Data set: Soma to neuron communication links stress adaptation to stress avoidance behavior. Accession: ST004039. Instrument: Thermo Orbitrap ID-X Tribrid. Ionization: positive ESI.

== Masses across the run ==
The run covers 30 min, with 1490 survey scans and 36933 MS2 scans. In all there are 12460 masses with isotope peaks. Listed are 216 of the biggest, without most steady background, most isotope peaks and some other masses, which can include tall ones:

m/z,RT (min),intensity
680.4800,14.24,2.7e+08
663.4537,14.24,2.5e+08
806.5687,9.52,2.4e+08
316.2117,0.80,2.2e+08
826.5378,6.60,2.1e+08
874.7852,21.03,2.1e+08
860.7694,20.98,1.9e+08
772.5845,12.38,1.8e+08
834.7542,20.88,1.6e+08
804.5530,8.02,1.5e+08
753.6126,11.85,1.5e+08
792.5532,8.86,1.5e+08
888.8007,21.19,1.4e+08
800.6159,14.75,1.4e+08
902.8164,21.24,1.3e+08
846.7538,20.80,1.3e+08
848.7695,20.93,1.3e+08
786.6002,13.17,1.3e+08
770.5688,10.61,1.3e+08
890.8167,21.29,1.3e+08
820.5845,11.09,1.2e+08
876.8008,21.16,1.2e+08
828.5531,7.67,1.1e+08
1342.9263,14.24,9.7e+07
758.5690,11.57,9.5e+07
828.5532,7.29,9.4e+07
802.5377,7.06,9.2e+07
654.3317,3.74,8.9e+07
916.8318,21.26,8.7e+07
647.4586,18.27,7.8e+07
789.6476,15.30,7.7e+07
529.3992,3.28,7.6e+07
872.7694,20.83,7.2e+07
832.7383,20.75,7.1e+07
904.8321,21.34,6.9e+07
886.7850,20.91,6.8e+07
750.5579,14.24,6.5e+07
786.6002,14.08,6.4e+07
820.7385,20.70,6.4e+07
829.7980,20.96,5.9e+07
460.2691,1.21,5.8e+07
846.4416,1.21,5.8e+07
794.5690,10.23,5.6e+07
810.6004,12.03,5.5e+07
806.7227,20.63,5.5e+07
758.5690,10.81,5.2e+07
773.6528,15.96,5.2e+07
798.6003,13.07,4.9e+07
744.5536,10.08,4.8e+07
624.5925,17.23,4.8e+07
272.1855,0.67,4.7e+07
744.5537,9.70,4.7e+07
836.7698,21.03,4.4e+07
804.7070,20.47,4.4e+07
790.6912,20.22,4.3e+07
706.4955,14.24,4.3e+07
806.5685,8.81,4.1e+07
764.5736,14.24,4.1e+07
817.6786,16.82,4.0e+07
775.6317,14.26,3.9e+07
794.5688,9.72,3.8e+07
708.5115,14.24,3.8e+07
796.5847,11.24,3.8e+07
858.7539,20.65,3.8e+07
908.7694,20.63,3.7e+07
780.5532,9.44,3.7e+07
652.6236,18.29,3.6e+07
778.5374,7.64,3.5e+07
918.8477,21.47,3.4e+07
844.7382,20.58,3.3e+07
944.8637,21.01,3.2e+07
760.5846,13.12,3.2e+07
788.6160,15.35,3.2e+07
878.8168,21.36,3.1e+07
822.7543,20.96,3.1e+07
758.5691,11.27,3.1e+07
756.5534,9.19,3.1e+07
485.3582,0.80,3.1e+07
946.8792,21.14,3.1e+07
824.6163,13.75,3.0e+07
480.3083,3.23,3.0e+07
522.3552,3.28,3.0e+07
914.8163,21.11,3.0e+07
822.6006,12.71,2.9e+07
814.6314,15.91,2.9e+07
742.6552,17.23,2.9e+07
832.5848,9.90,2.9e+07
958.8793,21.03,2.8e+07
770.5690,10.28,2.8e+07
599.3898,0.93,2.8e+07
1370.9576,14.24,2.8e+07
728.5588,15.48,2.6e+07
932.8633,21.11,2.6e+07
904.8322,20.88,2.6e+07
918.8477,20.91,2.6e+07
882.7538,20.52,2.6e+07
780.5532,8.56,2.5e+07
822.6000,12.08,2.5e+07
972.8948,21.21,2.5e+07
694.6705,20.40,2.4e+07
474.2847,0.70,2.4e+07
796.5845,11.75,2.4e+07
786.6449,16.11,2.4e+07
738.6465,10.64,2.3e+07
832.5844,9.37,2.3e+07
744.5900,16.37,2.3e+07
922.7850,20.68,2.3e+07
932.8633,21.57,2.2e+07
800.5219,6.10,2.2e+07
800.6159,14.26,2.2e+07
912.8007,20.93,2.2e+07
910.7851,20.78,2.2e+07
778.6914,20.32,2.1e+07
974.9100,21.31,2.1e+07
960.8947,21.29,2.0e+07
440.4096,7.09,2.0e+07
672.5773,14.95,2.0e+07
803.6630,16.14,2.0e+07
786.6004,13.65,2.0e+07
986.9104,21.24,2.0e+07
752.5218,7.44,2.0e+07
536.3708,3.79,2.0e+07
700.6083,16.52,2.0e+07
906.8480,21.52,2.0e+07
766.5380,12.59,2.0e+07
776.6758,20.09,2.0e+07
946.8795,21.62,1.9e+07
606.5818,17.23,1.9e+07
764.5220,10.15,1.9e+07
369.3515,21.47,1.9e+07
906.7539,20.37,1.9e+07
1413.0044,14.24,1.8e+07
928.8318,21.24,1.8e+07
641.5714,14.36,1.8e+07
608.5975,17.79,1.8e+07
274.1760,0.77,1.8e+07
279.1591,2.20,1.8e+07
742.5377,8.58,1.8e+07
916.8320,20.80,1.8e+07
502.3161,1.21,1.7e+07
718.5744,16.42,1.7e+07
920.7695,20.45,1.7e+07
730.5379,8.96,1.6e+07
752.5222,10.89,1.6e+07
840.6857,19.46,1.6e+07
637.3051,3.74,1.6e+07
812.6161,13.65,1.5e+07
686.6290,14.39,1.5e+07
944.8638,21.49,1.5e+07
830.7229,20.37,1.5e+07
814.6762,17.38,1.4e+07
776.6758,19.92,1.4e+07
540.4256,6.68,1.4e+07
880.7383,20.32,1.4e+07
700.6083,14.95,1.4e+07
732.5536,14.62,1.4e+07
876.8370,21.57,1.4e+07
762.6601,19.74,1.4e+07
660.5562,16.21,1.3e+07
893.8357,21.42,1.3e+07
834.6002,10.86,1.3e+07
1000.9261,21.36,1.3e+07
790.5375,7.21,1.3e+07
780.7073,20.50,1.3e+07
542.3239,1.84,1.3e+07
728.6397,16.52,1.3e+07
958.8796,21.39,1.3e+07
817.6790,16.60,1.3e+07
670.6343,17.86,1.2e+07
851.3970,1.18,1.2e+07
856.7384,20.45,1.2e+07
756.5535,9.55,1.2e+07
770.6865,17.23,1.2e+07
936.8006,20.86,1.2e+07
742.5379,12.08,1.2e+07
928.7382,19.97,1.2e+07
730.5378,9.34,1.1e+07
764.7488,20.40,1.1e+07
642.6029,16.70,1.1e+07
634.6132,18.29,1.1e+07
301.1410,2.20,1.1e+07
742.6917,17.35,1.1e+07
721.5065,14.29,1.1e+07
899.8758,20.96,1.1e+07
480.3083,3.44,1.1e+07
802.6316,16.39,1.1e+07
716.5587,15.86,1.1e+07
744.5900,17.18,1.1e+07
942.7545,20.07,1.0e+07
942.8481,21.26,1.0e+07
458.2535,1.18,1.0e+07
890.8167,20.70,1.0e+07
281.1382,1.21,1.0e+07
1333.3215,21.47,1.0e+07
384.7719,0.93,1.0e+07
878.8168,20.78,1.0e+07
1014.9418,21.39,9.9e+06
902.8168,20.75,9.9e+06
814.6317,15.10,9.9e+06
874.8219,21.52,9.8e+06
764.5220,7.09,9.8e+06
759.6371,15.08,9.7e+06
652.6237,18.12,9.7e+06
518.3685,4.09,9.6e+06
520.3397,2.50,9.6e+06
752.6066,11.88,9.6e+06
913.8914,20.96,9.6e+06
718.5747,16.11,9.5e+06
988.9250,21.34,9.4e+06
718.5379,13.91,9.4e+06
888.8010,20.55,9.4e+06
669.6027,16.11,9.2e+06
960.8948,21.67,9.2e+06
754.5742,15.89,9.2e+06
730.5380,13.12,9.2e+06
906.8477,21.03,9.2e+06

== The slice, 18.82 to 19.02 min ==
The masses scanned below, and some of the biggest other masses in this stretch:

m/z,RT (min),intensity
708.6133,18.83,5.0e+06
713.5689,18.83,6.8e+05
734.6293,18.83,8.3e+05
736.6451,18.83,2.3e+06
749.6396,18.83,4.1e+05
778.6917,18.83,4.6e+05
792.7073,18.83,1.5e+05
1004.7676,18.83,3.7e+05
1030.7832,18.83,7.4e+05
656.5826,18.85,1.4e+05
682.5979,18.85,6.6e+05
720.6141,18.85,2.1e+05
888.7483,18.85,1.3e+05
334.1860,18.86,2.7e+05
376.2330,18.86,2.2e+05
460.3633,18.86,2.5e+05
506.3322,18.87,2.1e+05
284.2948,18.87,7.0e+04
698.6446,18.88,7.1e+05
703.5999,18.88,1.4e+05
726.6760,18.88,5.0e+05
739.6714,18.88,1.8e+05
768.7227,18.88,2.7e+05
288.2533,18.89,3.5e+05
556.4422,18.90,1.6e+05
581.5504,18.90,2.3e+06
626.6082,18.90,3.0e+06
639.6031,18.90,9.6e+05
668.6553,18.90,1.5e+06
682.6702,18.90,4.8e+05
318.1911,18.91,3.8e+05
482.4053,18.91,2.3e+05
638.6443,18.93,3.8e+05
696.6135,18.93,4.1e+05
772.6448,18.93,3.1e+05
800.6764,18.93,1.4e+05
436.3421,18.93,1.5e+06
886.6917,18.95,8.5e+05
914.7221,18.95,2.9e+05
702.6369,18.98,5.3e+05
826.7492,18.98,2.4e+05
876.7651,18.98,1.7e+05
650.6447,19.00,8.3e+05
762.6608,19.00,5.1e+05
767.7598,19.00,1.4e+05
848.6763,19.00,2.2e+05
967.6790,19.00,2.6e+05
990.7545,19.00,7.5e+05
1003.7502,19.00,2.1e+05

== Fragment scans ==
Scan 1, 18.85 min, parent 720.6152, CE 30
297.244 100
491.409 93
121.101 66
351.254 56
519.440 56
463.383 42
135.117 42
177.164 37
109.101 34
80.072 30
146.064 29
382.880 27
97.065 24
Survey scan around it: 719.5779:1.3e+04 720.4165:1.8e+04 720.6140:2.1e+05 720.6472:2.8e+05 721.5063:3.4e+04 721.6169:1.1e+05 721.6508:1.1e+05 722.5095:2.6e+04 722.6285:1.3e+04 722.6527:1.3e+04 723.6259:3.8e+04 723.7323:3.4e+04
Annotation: Best ion formula, uncertain: C44H82NO6+. The spectrum may be mixed.
Peaks: 519.440 C33H59O4+ | 491.409 C31H55O4+ | 297.244 C21H31N+• | 177.164 C13H21+ | 135.117 C10H15+ | 121.101 C9H13+ | 109.101 C8H13+ | 97.065 C6H9O+

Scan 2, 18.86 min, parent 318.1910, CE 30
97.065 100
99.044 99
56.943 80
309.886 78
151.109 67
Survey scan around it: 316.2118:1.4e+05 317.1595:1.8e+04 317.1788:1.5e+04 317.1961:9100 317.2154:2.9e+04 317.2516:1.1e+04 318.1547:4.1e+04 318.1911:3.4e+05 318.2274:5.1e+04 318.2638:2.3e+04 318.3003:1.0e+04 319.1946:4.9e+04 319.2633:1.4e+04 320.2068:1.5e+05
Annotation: Best ion formula, uncertain: C15H28NO6+. Much of the strong signal is not assigned to this ion.

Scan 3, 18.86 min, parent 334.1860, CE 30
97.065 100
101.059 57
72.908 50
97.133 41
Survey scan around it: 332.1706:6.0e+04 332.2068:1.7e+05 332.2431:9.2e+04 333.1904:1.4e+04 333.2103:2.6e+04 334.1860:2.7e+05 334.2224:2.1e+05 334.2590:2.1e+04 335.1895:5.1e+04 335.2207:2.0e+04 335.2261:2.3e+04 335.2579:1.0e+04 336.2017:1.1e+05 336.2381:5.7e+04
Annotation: Best ion formula, uncertain: C15H28NO7+. A better scan would help confirm this.
Peaks: 101.059 C5H9O2+ | 97.065 C6H9O+

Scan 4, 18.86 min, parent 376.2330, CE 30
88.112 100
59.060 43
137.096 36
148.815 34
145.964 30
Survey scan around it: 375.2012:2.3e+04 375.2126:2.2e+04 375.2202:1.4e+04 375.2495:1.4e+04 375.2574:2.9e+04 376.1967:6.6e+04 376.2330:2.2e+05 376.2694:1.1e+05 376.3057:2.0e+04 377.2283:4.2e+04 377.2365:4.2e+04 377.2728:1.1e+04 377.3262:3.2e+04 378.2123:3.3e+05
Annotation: Best ion formula, uncertain: C18H34NO7+. This ion alone may not settle the call.
Peaks: 137.096 C9H13O+ | 88.112 C5H14N+

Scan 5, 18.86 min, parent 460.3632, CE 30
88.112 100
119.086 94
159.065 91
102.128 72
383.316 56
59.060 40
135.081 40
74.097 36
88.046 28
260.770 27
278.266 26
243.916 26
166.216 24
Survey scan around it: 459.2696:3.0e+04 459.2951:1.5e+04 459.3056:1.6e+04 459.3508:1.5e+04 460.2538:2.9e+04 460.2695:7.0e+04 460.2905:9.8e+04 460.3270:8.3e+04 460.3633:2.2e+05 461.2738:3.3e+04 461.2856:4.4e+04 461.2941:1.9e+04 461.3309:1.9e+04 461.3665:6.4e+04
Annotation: Best ion formula, uncertain: C25H50NO6+. The spectrum may be mixed.
Peaks: 383.316 C23H43O4+ (C2H7NO2 lost) | 159.065 C7H11O4+ | 119.086 C9H11+

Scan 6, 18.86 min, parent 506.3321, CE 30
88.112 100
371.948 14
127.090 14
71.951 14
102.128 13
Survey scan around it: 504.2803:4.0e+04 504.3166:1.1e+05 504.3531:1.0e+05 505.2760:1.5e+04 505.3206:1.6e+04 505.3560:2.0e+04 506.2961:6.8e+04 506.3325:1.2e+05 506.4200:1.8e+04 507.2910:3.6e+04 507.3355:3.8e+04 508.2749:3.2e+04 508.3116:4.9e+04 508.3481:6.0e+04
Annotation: Small ions: 102.128 C6H16N+, 88.112 C5H14N+. Ranked ion formulas (unconfirmed): C25H48NO9+ 0.42. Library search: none.

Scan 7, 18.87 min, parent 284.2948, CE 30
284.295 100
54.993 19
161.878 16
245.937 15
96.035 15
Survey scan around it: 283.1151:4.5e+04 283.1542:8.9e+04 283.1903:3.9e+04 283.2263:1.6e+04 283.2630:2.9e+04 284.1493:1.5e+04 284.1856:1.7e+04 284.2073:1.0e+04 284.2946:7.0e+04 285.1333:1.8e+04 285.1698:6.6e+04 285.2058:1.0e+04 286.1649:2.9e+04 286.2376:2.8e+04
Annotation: Best ion formula, uncertain: C18H38NO+.

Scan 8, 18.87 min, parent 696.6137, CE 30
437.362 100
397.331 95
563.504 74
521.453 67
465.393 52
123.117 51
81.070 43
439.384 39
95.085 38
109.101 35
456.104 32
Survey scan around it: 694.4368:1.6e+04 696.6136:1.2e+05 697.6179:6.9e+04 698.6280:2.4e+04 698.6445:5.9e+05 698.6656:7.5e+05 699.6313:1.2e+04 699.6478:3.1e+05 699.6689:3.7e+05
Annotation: triacylglycerol; TG 39:1; C42H78O6; [M+NH4]+.
Peaks: 563.504 C36H67O4+ | 465.393 C29H53O4+ | 437.362 C27H49O4+ | 397.331 C24H45O4+ | 123.117 C9H15+ | 109.101 C8H13+ | 95.085 C7H11+ | 81.070 C6H9+

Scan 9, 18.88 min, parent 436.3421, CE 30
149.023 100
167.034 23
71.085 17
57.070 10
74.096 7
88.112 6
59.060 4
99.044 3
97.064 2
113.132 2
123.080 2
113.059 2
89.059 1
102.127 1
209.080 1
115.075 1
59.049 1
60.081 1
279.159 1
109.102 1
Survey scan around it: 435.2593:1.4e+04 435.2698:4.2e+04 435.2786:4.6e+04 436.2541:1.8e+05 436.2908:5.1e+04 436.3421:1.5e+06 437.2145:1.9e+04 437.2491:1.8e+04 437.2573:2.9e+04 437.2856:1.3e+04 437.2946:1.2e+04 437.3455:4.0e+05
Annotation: Likely formula C26H42O4 ([M+NH4]+, ion C26H46NO4+).
Peaks: 167.034 C8H7O4+ | 149.023 C8H5O3+ | 71.085 C5H11+ | 57.070 C4H9+

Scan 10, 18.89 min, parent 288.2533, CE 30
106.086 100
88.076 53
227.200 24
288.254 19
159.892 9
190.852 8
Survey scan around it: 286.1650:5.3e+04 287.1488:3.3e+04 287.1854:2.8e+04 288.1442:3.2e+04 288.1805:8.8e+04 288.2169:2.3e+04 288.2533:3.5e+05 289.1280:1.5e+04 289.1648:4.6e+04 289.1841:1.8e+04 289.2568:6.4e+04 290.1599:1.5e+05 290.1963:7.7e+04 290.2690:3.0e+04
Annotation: [M+H]+ of C16H33NO3: Lauryl diethanolamide, CCCCCCCCCCCC(=O)N(CCO)CCO, or an isomer much like it. Likely class: Fatty Acyls.
Peaks: 288.254 C16H34NO3+ precursor | 227.200 C14H27O2+ (C2H7NO lost) | 106.086 C4H12NO2+ | 88.076 C4H10NO+
Structure candidates for C16H33NO3 [M+H]+, most likely first: Lauryl diethanolamide, CCCCCCCCCCCC(=O)N(CCO)CCO: 0.16 | not listed: 0.84

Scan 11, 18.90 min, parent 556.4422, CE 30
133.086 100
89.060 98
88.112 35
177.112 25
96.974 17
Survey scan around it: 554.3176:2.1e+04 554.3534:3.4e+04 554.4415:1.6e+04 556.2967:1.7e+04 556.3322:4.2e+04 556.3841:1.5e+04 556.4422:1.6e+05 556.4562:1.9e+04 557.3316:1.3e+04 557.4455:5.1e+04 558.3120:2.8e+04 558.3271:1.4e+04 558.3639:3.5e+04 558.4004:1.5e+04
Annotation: Composition C28H62NO9+; not identified further.
Peaks: 177.112 C8H17O4+ | 133.086 C6H13O3+ | 89.060 C4H9O2+

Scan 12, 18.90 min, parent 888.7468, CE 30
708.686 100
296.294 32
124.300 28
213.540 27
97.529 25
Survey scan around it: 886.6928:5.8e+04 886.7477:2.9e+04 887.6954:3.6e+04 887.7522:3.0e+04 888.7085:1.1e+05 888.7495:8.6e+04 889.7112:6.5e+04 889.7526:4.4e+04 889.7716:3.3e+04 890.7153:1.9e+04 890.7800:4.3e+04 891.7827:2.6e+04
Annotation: Likely formula C51H101NO10 ([M+H]+, ion C51H102NO10+). A better scan would help confirm this. The spectrum may be mixed.
Peaks: 708.686 C45H90NO4+ | 296.294 C19H38NO+

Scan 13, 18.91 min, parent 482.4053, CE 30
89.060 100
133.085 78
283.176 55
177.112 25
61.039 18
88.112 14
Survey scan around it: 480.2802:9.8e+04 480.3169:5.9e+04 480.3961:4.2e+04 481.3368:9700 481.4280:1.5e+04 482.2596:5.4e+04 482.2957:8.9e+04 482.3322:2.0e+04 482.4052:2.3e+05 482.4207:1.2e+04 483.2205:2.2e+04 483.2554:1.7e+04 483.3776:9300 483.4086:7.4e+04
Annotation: Likely formula C25H52O7 ([M+NH4]+, ion C25H56NO7+). Likely class: Organooxygen compounds.
Peaks: 283.176 C12H27O7+
Structure candidates for C25H52O7 [M+NH4]+, most likely first: CCCCCCCCCCCCCOCCOCCOCCOCCOCCOCCO: 0.28 | CCCCCCCCCCCC(C)OCCOCCOCCOCCOCCOCCO (in silico): 0.06 | not listed: 0.66

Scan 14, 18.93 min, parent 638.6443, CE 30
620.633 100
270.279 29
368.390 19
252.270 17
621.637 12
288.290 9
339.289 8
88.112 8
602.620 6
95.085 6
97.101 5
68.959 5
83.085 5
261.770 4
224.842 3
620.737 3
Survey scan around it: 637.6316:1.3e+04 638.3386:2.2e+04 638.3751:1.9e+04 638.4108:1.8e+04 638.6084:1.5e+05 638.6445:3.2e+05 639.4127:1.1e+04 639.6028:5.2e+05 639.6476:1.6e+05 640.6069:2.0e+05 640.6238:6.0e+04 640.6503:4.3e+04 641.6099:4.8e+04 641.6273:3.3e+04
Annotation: Likely formula C41H83NO3 ([M+H]+, ion C41H84NO3+). Likely class: Sphingolipids.
Peaks: 620.633 C41H82NO2+ (H2O lost) | 339.289 C21H39O3+ | 288.290 C17H38NO2+ | 270.279 C17H36NO+ | 97.101 C7H13+ | 95.085 C7H11+ | 88.112 C5H14N+ | 83.085 C6H11+

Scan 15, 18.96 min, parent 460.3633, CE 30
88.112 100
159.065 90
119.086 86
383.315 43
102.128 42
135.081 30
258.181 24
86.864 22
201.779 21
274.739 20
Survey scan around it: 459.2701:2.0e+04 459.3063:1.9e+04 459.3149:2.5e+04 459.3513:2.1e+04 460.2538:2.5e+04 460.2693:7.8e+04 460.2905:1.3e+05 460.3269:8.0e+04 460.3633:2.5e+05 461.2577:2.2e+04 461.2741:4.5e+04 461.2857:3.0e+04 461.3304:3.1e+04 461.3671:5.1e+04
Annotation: Composition C25H50NO6+; not identified further.
Peaks: 383.315 C23H43O4+ (C2H7NO2 lost) | 159.065 C7H11O4+ | 119.086 C9H11+

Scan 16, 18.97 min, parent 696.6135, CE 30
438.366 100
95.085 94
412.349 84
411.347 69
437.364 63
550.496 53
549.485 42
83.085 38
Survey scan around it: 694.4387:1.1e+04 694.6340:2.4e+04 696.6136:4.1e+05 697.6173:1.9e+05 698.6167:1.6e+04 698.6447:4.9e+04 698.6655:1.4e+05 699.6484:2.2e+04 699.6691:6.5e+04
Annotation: Lipid: TG 39:1 (C42H78O6, [M+NH4]+).
Peaks: 411.347 C25H47O4+ | 95.085 C7H11+ | 83.085 C6H11+

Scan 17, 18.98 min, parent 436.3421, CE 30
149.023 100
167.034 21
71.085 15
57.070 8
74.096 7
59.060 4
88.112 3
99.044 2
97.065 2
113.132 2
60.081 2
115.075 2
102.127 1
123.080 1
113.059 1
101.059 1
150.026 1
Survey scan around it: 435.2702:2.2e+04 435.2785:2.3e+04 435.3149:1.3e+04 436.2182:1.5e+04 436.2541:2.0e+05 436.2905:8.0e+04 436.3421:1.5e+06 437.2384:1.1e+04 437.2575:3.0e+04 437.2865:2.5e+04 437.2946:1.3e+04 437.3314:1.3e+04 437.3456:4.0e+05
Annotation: Likely formula C26H42O4 ([M+NH4]+, ion C26H46NO4+).
Peaks: 167.034 C8H7O4+ | 149.023 C8H5O3+ | 71.085 C5H11+ | 57.070 C4H9+

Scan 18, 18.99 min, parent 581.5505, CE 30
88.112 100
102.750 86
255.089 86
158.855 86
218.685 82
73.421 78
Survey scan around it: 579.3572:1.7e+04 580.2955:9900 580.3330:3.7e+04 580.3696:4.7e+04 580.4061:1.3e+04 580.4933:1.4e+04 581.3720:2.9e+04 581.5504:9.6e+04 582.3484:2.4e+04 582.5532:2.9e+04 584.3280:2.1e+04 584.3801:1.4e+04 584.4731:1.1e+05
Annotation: Best ion formula, uncertain: C37H73O4+. This ion alone may not settle the call. Much of the strong signal is not assigned to this ion.

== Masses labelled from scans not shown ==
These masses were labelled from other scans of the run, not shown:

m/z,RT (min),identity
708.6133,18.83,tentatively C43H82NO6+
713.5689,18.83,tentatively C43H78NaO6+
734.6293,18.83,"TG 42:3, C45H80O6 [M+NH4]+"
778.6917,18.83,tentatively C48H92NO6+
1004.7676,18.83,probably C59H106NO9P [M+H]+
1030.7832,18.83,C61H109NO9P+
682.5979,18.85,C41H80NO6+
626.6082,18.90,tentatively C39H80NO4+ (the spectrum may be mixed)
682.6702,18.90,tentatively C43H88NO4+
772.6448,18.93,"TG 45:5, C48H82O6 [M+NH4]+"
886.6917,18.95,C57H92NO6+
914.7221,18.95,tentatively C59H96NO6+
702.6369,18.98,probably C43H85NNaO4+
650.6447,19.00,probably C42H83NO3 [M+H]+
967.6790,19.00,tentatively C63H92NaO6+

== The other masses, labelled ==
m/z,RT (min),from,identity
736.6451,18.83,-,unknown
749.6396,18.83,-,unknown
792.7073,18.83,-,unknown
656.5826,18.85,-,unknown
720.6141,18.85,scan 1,tentatively C44H82NO6+ (the spectrum may be mixed)
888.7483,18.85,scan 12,probably C51H101NO10 [M+H]+ (the spectrum may be mixed)
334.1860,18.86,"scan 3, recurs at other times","tentatively C15H28NO7+ (perhaps background, or a peak's tail)"
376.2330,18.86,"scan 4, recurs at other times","tentatively C18H34NO7+ (perhaps background, or a peak's tail)"
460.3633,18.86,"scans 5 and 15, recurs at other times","tentatively C25H50NO6+ (the spectrum may be mixed) (perhaps background, or a peak's tail)"
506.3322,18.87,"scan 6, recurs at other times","unknown (perhaps background, or a peak's tail)"
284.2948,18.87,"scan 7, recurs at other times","tentatively C18H38NO+ (perhaps background, or a peak's tail)"
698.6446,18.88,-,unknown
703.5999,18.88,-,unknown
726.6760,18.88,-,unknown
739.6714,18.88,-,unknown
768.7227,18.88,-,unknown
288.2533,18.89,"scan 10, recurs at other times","Lauryl diethanolamide or an isomer, C16H33NO3 [M+H]+, usually a lab contaminant (perhaps background, or a peak's tail)"
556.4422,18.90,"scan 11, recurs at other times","C28H62NO9+ (perhaps background, or a peak's tail)"
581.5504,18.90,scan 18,tentatively C37H73O4+ (the spectrum may be mixed)
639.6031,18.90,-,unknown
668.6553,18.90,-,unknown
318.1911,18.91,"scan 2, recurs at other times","tentatively C15H28NO6+ (the spectrum may be mixed) (perhaps background, or a peak's tail)"
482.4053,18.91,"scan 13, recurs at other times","probably C25H52O7 [M+NH4]+ (perhaps background, or a peak's tail)"
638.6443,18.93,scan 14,probably C41H83NO3 [M+H]+
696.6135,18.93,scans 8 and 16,"TG 39:1, C42H78O6 [M+NH4]+"
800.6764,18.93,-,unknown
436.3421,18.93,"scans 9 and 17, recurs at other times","probably C26H42O4 [M+NH4]+ (perhaps background, or a peak's tail)"
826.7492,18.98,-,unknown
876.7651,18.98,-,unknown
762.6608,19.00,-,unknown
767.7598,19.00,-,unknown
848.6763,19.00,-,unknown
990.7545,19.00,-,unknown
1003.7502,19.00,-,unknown